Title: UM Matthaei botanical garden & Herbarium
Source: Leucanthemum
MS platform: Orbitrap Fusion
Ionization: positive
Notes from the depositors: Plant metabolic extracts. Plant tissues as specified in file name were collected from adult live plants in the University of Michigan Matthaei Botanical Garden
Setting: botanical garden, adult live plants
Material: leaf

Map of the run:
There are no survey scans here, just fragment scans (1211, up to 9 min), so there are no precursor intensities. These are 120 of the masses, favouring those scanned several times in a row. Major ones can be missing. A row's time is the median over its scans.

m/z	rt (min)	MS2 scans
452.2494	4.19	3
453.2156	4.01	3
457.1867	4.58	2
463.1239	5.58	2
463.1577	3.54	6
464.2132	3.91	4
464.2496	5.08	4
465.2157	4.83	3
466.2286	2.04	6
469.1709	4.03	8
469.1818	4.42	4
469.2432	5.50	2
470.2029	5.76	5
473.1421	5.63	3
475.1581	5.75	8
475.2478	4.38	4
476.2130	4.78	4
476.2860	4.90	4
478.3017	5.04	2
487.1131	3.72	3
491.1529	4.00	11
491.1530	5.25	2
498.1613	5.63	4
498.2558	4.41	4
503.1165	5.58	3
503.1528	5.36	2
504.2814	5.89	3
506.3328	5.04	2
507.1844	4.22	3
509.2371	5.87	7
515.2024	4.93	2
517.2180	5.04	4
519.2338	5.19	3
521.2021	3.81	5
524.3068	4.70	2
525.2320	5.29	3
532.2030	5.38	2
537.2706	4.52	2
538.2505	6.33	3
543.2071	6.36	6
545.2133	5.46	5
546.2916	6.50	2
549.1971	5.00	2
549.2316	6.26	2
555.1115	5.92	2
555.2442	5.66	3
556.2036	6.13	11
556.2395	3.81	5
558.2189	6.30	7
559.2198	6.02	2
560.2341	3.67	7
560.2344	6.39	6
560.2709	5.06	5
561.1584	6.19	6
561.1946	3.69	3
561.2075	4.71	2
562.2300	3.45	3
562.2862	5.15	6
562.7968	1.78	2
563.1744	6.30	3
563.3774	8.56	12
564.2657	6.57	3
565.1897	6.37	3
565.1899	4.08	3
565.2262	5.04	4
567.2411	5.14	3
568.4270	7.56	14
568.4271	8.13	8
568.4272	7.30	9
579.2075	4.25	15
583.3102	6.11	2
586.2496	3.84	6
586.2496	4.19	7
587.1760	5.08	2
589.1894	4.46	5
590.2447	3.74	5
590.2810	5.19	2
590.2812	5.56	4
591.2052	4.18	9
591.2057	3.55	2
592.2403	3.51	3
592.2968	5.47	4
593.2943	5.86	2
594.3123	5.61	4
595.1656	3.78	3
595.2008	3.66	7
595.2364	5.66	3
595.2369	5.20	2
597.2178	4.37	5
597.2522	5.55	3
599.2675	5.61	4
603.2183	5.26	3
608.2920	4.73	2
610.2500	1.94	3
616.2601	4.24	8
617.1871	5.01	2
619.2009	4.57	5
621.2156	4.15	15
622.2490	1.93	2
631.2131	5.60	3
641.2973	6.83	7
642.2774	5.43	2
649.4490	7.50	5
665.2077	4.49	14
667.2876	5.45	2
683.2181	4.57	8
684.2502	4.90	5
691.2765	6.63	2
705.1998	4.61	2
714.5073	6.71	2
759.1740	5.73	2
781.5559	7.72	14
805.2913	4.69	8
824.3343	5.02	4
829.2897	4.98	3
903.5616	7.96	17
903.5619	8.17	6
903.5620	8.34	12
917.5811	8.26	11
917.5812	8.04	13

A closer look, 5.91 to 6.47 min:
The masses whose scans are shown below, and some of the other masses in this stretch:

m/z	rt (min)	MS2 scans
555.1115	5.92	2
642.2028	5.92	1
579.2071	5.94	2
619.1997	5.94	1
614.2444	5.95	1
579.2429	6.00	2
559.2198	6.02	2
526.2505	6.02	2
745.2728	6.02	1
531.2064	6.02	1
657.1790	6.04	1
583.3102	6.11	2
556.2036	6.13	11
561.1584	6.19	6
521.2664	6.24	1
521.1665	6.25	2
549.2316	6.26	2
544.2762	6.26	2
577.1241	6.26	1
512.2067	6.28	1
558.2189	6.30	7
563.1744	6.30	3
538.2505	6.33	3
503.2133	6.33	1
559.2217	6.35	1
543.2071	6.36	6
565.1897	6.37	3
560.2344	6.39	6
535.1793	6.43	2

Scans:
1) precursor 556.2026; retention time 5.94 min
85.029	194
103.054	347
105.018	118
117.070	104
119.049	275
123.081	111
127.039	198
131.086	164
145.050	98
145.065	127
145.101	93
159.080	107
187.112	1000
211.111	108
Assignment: Ion C25H34NO13+, likely [M+NH4]+ of C25H30O13; structure open.
Assigned peaks: 85.029 = C4H5O2+ | 103.054 = C8H7+ | 105.018 = C3H5O4+ | 117.070 = C9H9+ | 119.049 = C8H7O+ | 123.081 = C8H11O+ | 127.039 = C6H7O3+ | 131.086 = C10H11+ | 145.050 = C6H9O4+ | 145.065 = C10H9O+ | 145.101 = C11H13+ | 159.080 = C11H11O+ | 187.112 = C13H15O+ | 211.111 = C15H15O+

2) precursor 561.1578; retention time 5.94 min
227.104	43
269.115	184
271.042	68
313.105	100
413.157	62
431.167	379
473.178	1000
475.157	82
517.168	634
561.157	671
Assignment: Appears at about the same time as scan 1, and together they fit one molecule, C25H30O13, as [M+NH4]+ there and [M+Na]+ here. That would make the ion C25H30NaO13+.
Assigned peaks: 227.104 = C13H16NaO2+ | 269.115 = C15H18NaO3+ | 271.042 = C9H12NaO8+ | 313.105 = C16H18NaO5+ | 413.157 = C21H26NaO7+ | 431.167 = C21H28NaO8+ | 473.178 = C23H30NaO9+ | 475.157 = C22H28NaO10+ | 517.168 = C24H30NaO11+ | 561.157 = C25H30NaO13+ (precursor)

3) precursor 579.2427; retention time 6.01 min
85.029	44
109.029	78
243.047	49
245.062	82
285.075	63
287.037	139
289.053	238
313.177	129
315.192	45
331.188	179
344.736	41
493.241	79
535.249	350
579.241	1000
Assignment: Ion formula C29H39O12+; adduct and structure open. A better scan would help confirm this.

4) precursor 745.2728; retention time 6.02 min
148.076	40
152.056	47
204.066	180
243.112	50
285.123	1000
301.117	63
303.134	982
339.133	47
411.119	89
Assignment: Ion C38H41N4O12+, likely [M+H]+ of C38H40N4O12; structure open. Likely class: Tetrapyrroles and derivatives.
Assigned peaks: 148.076 = C9H10NO+ | 152.056 = C4H10NO5+ | 204.066 = C11H10NO3+ | 243.112 = C14H15N2O2+ | 285.123 = C16H17N2O3+ | 303.134 = C16H19N2O4+ | 339.133 = C19H19N2O4+ | 411.119 = C21H19N2O7+
Chance of each structure for C38H40N4O12 [M+H]+: COC(=O)C1C(=O)c2c([nH]c(Cc3[nH]c(C=O)c(C)c3CCOC(=O)CC(=O)O)c2C)C1c1[nH]c(C=C2NC(=O)C(C3CO3)=C2C)c(C)c1CCC(=O)O (in silico) (0.19) | other (0.81)

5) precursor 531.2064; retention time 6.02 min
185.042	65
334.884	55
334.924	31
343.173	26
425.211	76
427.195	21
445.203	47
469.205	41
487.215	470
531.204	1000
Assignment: Ion C22H36NaO13+, likely [M+Na]+ of C22H36O13; structure open.
Assigned peaks: 185.042 = C6H10NaO5+ | 343.173 = C15H28NaO7+ | 445.203 = C19H34NaO10+ | 469.205 = C21H34NaO10+ | 487.215 = C21H36NaO11+ | 531.204 = C22H36NaO13+ (precursor)

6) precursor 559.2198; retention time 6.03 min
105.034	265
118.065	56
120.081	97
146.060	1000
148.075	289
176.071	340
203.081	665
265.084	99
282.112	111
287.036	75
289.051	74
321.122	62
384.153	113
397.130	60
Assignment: Fragments with one fitting formula: 120.081 C8H10N+, 118.065 C8H8N+.

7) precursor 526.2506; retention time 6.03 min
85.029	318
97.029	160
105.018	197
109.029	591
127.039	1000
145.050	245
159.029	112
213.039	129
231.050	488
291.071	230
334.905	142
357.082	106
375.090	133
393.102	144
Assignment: Elutes with scan 5, and the two masses fit one molecule, C22H36O13, as [M+Na]+ there and [M+NH4]+ here. The ion is then C22H40NO13+.
Assigned peaks: 85.029 = C4H5O2+ | 97.029 = C5H5O2+ | 105.018 = C3H5O4+ | 109.029 = C6H5O2+ | 127.039 = C6H7O3+ | 145.050 = C6H9O4+ | 159.029 = C6H7O5+ | 213.039 = C9H9O6+ | 231.050 = C9H11O7+ | 291.071 = C11H15O9+

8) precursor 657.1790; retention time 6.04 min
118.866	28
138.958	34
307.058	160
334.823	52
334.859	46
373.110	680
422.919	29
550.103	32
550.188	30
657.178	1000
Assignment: Ion formula probably C30H34NaO15+.
Assigned peaks: 307.058 = C16H12NaO5+ | 373.110 = C14H22NaO10+ | 657.178 = C30H34NaO15+ (precursor)
Chance of each structure for C30H34O15 [M+Na]+: Linarin 4'''-acetate, COc1ccc(-c2cc(=O)c3c(O)cc(OC4OC(COC5OC(C)C(OC(C)=O)C(O)C5O)C(O)C(O)C4O)cc3o2)cc1 (0.17) | COc1c(C)c(OC2OC(COC(C)=O)C(O)C(O)C2OC2OC(C)C(O)C(O)C2O)cc2c1C(=O)c1ccc(O)cc1C2=O (0.03) | other (0.80)

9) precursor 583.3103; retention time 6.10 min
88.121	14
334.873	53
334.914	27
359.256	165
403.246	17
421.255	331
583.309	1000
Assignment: Ion formula C30H47O11+; adduct and structure open. A better scan would help confirm this.

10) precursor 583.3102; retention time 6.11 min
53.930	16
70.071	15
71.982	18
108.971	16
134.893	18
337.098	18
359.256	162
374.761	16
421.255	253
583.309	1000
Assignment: Ion formula C30H47O11+; adduct and structure open. A better scan would help confirm this.

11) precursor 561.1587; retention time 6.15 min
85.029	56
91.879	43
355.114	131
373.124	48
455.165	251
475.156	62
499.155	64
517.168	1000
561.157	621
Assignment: This mass peaks at the same time as that of scan 1, and the two masses fit one molecule, C25H30O13, as [M+NH4]+ there and [M+Na]+ here. That would make the ion C25H30NaO13+.
Assigned peaks: 85.029 = C4H5O2+ | 373.124 = C18H22NaO7+ | 475.156 = C22H28NaO10+ | 517.168 = C24H30NaO11+ | 561.157 = C25H30NaO13+ (precursor)

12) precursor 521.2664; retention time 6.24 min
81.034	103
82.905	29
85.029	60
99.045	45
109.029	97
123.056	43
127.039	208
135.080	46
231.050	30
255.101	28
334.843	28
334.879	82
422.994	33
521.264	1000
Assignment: Ion formula probably C30H42KO5+. Another ion of the same compound would help confirm this.
Assigned peaks: 81.034 = C5H5O+ | 85.029 = C4H5O2+ | 99.045 = C5H7O2+ | 109.029 = C6H5O2+ | 127.039 = C6H7O3+ | 135.080 = C9H11O+ | 521.264 = C30H42KO5+ (precursor)

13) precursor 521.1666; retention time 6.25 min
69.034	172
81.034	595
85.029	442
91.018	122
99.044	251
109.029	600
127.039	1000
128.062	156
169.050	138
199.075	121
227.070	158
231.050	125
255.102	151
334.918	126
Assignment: Ion formula probably C25H29O12+.
Assigned peaks: 69.034 = C4H5O+ | 81.034 = C5H5O+ | 85.029 = C4H5O2+ | 99.044 = C5H7O2+ | 109.029 = C6H5O2+ | 127.039 = C6H7O3+ | 128.062 = C10H8+• | 169.050 = C8H9O4+ | 199.075 = C13H11O2+ | 227.070 = C14H11O3+ | 231.050 = C9H11O7+ | 255.102 = C16H15O3+

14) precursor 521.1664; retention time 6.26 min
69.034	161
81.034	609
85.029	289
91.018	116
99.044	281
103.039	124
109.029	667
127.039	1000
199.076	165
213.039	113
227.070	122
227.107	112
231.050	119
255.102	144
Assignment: Ion formula probably C25H29O12+.
Assigned peaks: 69.034 = C4H5O+ | 81.034 = C5H5O+ | 85.029 = C4H5O2+ | 99.044 = C5H7O2+ | 103.039 = C4H7O3+ | 109.029 = C6H5O2+ | 127.039 = C6H7O3+ | 199.076 = C13H11O2+ | 213.039 = C9H9O6+ | 227.070 = C14H11O3+ | 227.107 = C15H15O2+ | 231.050 = C9H11O7+ | 255.102 = C16H15O3+

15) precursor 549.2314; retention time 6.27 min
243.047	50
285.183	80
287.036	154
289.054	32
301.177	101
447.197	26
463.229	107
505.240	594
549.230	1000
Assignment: Ion C26H38NaO11+, likely [M+Na]+ of C26H38O11; structure open.
Assigned peaks: 243.047 = C8H12NaO7+ | 285.183 = C17H26NaO2+ | 287.036 = C9H12NaO9+ | 289.054 = C9H14NaO9+ | 301.177 = C17H26NaO3+ | 447.197 = C22H32NaO8+ | 463.229 = C23H36NaO8+ | 505.240 = C25H38NaO9+ | 549.230 = C26H38NaO11+ (precursor)

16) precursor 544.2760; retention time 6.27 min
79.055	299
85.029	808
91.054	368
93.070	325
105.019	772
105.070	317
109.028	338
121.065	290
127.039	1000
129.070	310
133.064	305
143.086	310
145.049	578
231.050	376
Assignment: Appears at about the same time as scan 15, and the two masses fit one molecule, C26H38O11, as [M+Na]+ there and [M+NH4]+ here. That would make the ion C26H42NO11+.
Assigned peaks: 79.055 = C6H7+ | 85.029 = C4H5O2+ | 91.054 = C7H7+ | 93.070 = C7H9+ | 105.019 = C3H5O4+ | 105.070 = C8H9+ | 109.028 = C6H5O2+ | 121.065 = C8H9O+ | 127.039 = C6H7O3+ | 129.070 = C10H9+ | 133.064 = C9H9O+ | 143.086 = C11H11+ | 145.049 = C6H9O4+ | 231.050 = C9H11O7+

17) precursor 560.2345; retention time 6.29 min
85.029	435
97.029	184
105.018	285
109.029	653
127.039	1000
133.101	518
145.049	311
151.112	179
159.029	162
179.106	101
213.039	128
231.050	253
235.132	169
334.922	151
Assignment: Ion C25H38NO13+, likely [M+NH4]+ of C25H34O13; structure open.
Assigned peaks: 85.029 = C4H5O2+ | 97.029 = C5H5O2+ | 105.018 = C3H5O4+ | 109.029 = C6H5O2+ | 127.039 = C6H7O3+ | 133.101 = C10H13+ | 145.049 = C6H9O4+ | 151.112 = C10H15O+ | 159.029 = C6H7O5+ | 179.106 = C11H15O2+ | 213.039 = C9H9O6+ | 231.050 = C9H11O7+ | 235.132 = C14H19O3+

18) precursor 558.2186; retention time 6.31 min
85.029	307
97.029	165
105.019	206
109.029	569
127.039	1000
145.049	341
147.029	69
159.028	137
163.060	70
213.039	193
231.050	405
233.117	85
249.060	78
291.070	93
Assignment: Ion C25H36NO13+, likely [M+NH4]+ of C25H32O13; structure open.
Assigned peaks: 85.029 = C4H5O2+ | 97.029 = C5H5O2+ | 105.019 = C3H5O4+ | 109.029 = C6H5O2+ | 127.039 = C6H7O3+ | 145.049 = C6H9O4+ | 147.029 = C5H7O5+ | 159.028 = C6H7O5+ | 163.060 = C6H11O5+ | 213.039 = C9H9O6+ | 231.050 = C9H11O7+ | 233.117 = C14H17O3+ | 249.060 = C9H13O8+ | 291.070 = C11H15O9+

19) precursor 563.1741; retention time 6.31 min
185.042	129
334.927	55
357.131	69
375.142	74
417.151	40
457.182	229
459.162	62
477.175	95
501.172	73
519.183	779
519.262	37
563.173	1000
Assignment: Comes out with scan 18, and the two masses fit one molecule, C25H32O13, as [M+NH4]+ there and [M+Na]+ here. That would make the ion C25H32NaO13+.
Assigned peaks: 185.042 = C6H10NaO5+ | 357.131 = C18H22NaO6+ | 375.142 = C18H24NaO7+ | 417.151 = C20H26NaO8+ | 457.182 = C23H30NaO8+ | 459.162 = C22H28NaO9+ | 501.172 = C24H30NaO10+ | 519.183 = C24H32NaO11+ | 563.173 = C25H32NaO13+ (precursor)

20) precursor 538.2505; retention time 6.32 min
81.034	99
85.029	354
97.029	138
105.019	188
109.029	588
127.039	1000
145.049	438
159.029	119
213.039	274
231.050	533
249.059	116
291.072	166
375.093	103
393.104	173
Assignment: Ion C23H40NO13+, likely [M+NH4]+ of C23H36O13; structure open.
Assigned peaks: 81.034 = C5H5O+ | 85.029 = C4H5O2+ | 97.029 = C5H5O2+ | 105.019 = C3H5O4+ | 109.029 = C6H5O2+ | 127.039 = C6H7O3+ | 145.049 = C6H9O4+ | 159.029 = C6H7O5+ | 213.039 = C9H9O6+ | 231.050 = C9H11O7+ | 249.059 = C9H13O8+ | 291.072 = C11H15O9+ | 393.104 = C15H21O12+

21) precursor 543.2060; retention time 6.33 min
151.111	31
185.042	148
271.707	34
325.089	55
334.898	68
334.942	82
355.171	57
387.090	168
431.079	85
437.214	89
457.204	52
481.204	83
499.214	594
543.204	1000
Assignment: Appears at about the same time as scan 17, and together they fit one molecule, C25H34O13, as [M+NH4]+ there and [M+H]+ here. Going by this scan only: Tentative formulas, best first: C29H35O8S+ 0.16; C23H36NaO13+ 0.10.

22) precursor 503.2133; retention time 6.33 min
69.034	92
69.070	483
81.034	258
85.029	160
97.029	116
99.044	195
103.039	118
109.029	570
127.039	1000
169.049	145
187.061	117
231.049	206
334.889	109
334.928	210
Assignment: Comes out with scan 20, and the two masses fit one molecule, C23H36O13, as [M+NH4]+ there and [M+H-H2O]+ here. So this ion is probably C23H35O12+.
Assigned peaks: 69.034 = C4H5O+ | 69.070 = C5H9+ | 81.034 = C5H5O+ | 85.029 = C4H5O2+ | 97.029 = C5H5O2+ | 99.044 = C5H7O2+ | 103.039 = C4H7O3+ | 109.029 = C6H5O2+ | 127.039 = C6H7O3+ | 169.049 = C8H9O4+ | 187.061 = C8H11O5+ | 231.049 = C9H11O7+

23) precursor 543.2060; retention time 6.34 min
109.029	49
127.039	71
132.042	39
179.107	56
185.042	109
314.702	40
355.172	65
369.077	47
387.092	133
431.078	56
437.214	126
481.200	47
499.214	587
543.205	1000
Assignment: Comes out with scan 17, and the two masses fit one molecule, C25H34O13, as [M+NH4]+ there and [M+H]+ here. The ion is then C25H35O13+.

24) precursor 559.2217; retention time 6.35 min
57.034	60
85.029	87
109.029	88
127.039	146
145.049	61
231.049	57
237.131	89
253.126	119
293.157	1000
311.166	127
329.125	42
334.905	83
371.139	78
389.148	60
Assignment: Ion formula C25H36NO13+; adduct and structure open. What was isolated is the M+1 isotope of that ion.

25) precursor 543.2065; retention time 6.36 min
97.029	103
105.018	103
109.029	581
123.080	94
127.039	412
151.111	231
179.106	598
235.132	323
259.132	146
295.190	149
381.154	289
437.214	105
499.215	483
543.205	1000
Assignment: Comes out with scan 17, and the two masses fit one molecule, C25H34O13, as [M+NH4]+ there and [M+H]+ here. The ion is then C25H35O13+.
Assigned peaks: 97.029 = C5H5O2+ | 105.018 = C3H5O4+ | 109.029 = C6H5O2+ | 123.080 = C8H11O+ | 127.039 = C6H7O3+ | 151.111 = C10H15O+ | 179.106 = C11H15O2+ | 235.132 = C14H19O3+ | 259.132 = C16H19O3+ | 295.190 = C17H27O4+ | 381.154 = C19H25O8+ | 543.205 = C25H35O13+ (precursor)

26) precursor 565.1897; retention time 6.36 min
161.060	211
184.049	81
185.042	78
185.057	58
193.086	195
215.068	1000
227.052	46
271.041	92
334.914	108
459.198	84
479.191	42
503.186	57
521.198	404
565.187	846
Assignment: Elutes with scan 17, and together they fit one molecule, C25H34O13, as [M+NH4]+ there and [M+Na]+ here. The ion is then C25H34NaO13+.
Assigned peaks: 161.060 = C10H9O2+ | 185.042 = C6H10NaO5+ | 185.057 = C10H10NaO2+ | 193.086 = C11H13O3+ | 215.068 = C11H12NaO3+ | 227.052 = C8H12NaO6+ | 271.041 = C9H12NaO8+ | 459.198 = C23H32NaO8+ | 521.198 = C24H34NaO11+ | 565.187 = C25H34NaO13+ (precursor)
Chance of each structure for C25H34O13 [M+Na]+: COc1cc(C=CCOC(=O)CC(C)C)cc(OC)c1OC1OC(COC(=O)CC(=O)O)C(O)C(O)C1O (in silico) (0.16) | other (0.84)

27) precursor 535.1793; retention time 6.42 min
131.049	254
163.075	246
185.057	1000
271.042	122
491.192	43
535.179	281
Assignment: Ion formula probably C24H32NaO12+.
Assigned peaks: 131.049 = C9H7O+ | 163.075 = C10H11O2+ | 185.057 = C10H10NaO2+ | 271.042 = C9H12NaO8+ | 491.192 = C23H32NaO10+ | 535.179 = C24H32NaO12+ (precursor)
Chance of each structure for C24H32O12 [M+Na]+: COc1cc(C=CCOC(=O)CC(C)C)ccc1OC1OC(COC(=O)CC(=O)O)C(O)C(O)C1O (in silico) (0.10) | other (0.90)

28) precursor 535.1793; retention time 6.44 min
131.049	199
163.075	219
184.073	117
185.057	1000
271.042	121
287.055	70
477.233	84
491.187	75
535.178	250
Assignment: Ion formula probably C24H32NaO12+.
Assigned peaks: 131.049 = C9H7O+ | 163.075 = C10H11O2+ | 185.057 = C10H10NaO2+ | 271.042 = C9H12NaO8+ | 287.055 = C15H11O6+ | 491.187 = C23H32NaO10+ | 535.178 = C24H32NaO12+ (precursor)
Chance of each structure for C24H32O12 [M+Na]+: COc1cc(C=CCOC(=O)CC(C)C)ccc1OC1OC(COC(=O)CC(=O)O)C(O)C(O)C1O (in silico) (0.10) | other (0.90)

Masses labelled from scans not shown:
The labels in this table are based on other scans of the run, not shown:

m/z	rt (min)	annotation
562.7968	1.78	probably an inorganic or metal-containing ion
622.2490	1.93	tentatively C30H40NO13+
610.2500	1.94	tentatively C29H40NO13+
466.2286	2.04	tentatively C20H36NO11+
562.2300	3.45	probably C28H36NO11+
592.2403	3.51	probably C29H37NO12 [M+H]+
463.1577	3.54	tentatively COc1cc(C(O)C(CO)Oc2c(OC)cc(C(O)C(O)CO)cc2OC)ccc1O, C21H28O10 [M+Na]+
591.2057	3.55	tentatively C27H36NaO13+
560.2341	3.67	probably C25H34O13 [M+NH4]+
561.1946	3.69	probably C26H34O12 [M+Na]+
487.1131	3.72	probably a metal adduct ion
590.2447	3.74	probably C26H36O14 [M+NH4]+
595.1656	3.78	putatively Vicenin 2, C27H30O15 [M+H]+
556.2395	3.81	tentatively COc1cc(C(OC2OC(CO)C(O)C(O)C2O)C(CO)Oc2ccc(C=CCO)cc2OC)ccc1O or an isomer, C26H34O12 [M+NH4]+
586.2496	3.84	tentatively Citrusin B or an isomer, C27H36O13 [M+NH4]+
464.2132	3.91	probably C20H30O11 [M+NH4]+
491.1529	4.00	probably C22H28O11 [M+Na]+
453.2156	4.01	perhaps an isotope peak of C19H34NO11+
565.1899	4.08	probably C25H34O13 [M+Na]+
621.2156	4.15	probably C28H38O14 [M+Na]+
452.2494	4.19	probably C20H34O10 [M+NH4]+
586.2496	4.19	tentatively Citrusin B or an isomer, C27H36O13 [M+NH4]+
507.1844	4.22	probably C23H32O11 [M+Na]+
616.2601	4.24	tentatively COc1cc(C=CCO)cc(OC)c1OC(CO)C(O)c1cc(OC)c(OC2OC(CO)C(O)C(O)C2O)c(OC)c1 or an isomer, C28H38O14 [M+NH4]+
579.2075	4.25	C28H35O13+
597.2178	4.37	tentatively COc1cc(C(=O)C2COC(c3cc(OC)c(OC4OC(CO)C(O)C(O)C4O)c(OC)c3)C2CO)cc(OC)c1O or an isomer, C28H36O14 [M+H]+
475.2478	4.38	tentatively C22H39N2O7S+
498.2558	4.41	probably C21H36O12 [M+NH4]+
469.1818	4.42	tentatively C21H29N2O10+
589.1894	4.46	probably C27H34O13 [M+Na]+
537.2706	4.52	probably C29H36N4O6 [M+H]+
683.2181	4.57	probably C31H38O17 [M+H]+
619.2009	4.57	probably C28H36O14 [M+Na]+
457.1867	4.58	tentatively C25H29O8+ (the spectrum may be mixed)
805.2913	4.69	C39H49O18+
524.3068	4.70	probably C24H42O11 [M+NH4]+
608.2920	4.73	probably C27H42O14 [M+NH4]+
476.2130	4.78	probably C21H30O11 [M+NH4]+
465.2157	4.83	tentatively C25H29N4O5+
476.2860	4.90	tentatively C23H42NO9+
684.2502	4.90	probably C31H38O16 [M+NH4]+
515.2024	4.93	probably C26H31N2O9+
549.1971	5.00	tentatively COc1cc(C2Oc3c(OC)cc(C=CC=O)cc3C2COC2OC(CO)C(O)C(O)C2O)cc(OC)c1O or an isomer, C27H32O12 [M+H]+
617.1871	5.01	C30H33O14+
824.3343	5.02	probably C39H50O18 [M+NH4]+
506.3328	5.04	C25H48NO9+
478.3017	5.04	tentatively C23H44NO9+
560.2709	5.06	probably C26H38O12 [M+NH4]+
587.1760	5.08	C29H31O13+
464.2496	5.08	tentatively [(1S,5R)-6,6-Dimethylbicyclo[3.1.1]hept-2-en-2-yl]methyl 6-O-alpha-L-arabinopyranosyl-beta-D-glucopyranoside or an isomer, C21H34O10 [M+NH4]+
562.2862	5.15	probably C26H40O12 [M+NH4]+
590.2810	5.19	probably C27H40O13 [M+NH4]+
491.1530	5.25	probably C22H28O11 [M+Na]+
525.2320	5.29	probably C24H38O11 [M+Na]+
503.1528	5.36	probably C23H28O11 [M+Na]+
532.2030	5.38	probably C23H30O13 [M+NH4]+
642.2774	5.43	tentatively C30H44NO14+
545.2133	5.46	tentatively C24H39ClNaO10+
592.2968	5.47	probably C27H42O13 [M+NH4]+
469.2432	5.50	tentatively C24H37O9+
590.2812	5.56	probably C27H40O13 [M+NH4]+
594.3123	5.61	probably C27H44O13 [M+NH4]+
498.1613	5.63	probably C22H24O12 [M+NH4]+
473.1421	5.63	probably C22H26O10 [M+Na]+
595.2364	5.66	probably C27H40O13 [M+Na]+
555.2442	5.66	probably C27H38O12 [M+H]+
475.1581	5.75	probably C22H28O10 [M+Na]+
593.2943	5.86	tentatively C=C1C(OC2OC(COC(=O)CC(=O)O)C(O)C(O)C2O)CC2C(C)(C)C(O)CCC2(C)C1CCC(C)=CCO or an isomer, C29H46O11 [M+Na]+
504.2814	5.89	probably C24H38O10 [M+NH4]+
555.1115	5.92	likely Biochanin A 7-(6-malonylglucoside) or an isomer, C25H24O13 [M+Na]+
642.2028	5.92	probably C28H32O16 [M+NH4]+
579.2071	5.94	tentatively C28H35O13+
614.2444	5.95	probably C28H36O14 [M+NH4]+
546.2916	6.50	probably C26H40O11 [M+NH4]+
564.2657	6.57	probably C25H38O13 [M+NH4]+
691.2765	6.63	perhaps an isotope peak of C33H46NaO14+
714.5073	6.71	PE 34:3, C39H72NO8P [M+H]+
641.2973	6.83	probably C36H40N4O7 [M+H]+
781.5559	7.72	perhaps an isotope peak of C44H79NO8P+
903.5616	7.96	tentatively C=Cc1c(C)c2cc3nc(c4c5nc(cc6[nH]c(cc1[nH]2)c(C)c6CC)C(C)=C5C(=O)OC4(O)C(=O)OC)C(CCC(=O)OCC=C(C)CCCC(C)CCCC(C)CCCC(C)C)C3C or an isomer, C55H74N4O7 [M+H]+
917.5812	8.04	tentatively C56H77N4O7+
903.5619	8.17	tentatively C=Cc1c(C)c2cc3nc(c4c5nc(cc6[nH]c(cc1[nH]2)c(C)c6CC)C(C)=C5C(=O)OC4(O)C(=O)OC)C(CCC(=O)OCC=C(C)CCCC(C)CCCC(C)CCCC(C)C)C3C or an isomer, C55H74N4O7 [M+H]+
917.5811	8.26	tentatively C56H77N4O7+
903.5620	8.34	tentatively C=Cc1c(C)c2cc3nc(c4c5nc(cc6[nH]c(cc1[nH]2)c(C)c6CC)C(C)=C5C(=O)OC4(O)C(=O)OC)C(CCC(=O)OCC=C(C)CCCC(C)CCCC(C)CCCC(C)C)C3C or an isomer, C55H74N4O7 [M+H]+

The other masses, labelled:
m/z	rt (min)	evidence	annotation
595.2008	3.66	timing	probably [M+Na]+ of the molecule that gives 590.2447 (C26H36O14)
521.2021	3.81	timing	probably [M+H-H2O]+ of the molecule that gives 556.2395 (C26H34O12)
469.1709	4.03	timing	probably [M+H]+ of the molecule that gives 491.1529 (C22H28O11)
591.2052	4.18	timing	probably [M+Na]+ of the molecule that gives 586.2496 (tentatively Citrusin B or an isomer)
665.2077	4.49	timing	probably [M+H-H2O]+ of the molecule that gives 683.2181 (C31H38O17)
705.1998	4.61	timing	probably [M+Na]+ of the molecule that gives 683.2181 (C31H38O17)
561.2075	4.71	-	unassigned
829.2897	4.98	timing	probably [M+Na]+ of the molecule that gives 824.3343 (C39H50O18)
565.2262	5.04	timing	probably [M+Na]+ of the molecule that gives 560.2709 (C26H38O12)
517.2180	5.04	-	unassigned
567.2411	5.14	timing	probably [M+Na]+ of the molecule that gives 562.2862 (C26H40O12)
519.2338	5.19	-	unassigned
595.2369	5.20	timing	probably [M+Na]+ of the molecule that gives 590.2810 (C27H40O13)
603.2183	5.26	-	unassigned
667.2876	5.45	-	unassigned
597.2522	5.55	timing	probably [M+Na]+ of the molecule that gives 592.2968 (C27H42O13)
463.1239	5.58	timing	probably [M+H-H2O]+ of the molecule that gives 498.1613 (C22H24O12)
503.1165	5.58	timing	probably [M+Na]+ of the molecule that gives 498.1613 (C22H24O12)
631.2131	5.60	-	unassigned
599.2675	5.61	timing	probably [M+Na]+ of the molecule that gives 594.3123 (C27H44O13)
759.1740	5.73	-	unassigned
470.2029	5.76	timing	probably [M+NH4]+ of the molecule that gives 475.1581 (C22H28O10)
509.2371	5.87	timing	probably [M+Na]+ of the molecule that gives 504.2814 (C24H38O10)
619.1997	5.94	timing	probably [M+Na]+ of the molecule that gives 614.2444 (C28H36O14)
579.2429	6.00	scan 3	probably C29H39O12+
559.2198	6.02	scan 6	unassigned
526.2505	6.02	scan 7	probably C22H36O13 [M+NH4]+
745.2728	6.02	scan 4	probably C38H40N4O12 [M+H]+
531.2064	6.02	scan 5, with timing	probably [M+Na]+ of the molecule that gives 526.2505 (C22H36O13)
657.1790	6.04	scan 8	tentatively C30H34NaO15+
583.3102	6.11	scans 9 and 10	probably C30H47O11+
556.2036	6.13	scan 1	probably C25H30O13 [M+NH4]+
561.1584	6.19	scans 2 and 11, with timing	probably [M+Na]+ of the molecule that gives 556.2036 (C25H30O13)
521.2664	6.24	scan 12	tentatively C30H42KO5+
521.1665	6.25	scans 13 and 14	tentatively C25H29O12+
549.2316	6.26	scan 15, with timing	probably [M+Na]+ of the molecule that gives 544.2762 (C26H38O11)
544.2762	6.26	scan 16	probably C26H38O11 [M+NH4]+
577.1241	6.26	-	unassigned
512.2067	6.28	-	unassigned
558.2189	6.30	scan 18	probably C25H32O13 [M+NH4]+
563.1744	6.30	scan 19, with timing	probably [M+Na]+ of the molecule that gives 558.2189 (C25H32O13)
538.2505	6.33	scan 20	probably C23H36O13 [M+NH4]+
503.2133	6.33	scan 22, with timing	probably [M+H-H2O]+ of the molecule that gives 538.2505 (C23H36O13)
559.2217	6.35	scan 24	perhaps an isotope peak of C25H36NO13+
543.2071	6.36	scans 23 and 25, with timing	probably C25H35O13+, though it may just be [M+Na]+ of the molecule that gives 538.2505 (C23H36O13)
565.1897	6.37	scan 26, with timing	probably C25H34O13 [M+Na]+, though it may just be [M+2Na-H]+ of the molecule that gives 538.2505 (C23H36O13)
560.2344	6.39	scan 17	probably C25H34O13 [M+NH4]+
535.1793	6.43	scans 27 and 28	tentatively C24H32NaO12+
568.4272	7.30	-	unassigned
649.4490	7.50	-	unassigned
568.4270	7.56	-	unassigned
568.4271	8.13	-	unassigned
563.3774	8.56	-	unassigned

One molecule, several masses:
- At 3.74 min, 2 masses probably come from one molecule, C26H36O14: 590.2447 [M+NH4]+ and 595.2008 [M+Na]+.
- At 3.81 min, 2 masses probably come from one molecule, tentatively COc1cc(C(OC2OC(CO)C(O)C(O)C2O)C(CO)Oc2ccc(C=CCO)cc2OC)ccc1O or an isomer (C26H34O12): 556.2395 [M+NH4]+ and 521.2021 [M+H-H2O]+.
- At 4.00 min, 2 masses probably come from one molecule, C22H28O11: 491.1529 [M+Na]+ and 469.1709 [M+H]+.
- At 4.19 min, 2 masses probably come from one molecule, tentatively Citrusin B or an isomer (C27H36O13): 586.2496 [M+NH4]+ and 591.2052 [M+Na]+.
- At 4.57 min, 3 masses probably come from one molecule, C31H38O17: 683.2181 [M+H]+, 705.1998 [M+Na]+ and 665.2077 [M+H-H2O]+.
- At 5.02 min, 2 masses probably come from one molecule, C39H50O18: 824.3343 [M+NH4]+ and 829.2897 [M+Na]+.
- At 5.06 min, 2 masses probably come from one molecule, C26H38O12: 560.2709 [M+NH4]+ and 565.2262 [M+Na]+.
- At 5.15 min, 2 masses probably come from one molecule, C26H40O12: 562.2862 [M+NH4]+ and 567.2411 [M+Na]+.
- At 5.19 min, 2 masses probably come from one molecule, C27H40O13: 590.2810 [M+NH4]+ and 595.2369 [M+Na]+.
- At 5.47 min, 2 masses probably come from one molecule, C27H42O13: 592.2968 [M+NH4]+ and 597.2522 [M+Na]+.
- At 5.61 min, 2 masses probably come from one molecule, C27H44O13: 594.3123 [M+NH4]+ and 599.2675 [M+Na]+.
- At 5.63 min, 3 masses probably come from one molecule, C22H24O12: 498.1613 [M+NH4]+, 503.1165 [M+Na]+ and 463.1239 [M+H-H2O]+.
- At 5.75 min, 2 masses probably come from one molecule, C22H28O10: 475.1581 [M+Na]+ and 470.2029 [M+NH4]+.
- At 5.89 min, 2 masses probably come from one molecule, C24H38O10: 504.2814 [M+NH4]+ and 509.2371 [M+Na]+.
- At 5.95 min, 2 masses probably come from one molecule, C28H36O14: 614.2444 [M+NH4]+ and 619.1997 [M+Na]+.
- At 6.02 min, 2 masses probably come from one molecule, C22H36O13: 526.2505 [M+NH4]+ and 531.2064 [M+Na]+.
- At 6.13 min, 2 masses probably come from one molecule, C25H30O13: 556.2036 [M+NH4]+ and 561.1584 [M+Na]+.
- At 6.26 min, 2 masses probably come from one molecule, C26H38O11: 544.2762 [M+NH4]+ and 549.2316 [M+Na]+.
- At 6.30 min, 2 masses probably come from one molecule, C25H32O13: 558.2189 [M+NH4]+ and 563.1744 [M+Na]+.
- At 6.33 min, 2 masses probably come from one molecule, C23H36O13: 538.2505 [M+NH4]+ and 503.2133 [M+H-H2O]+.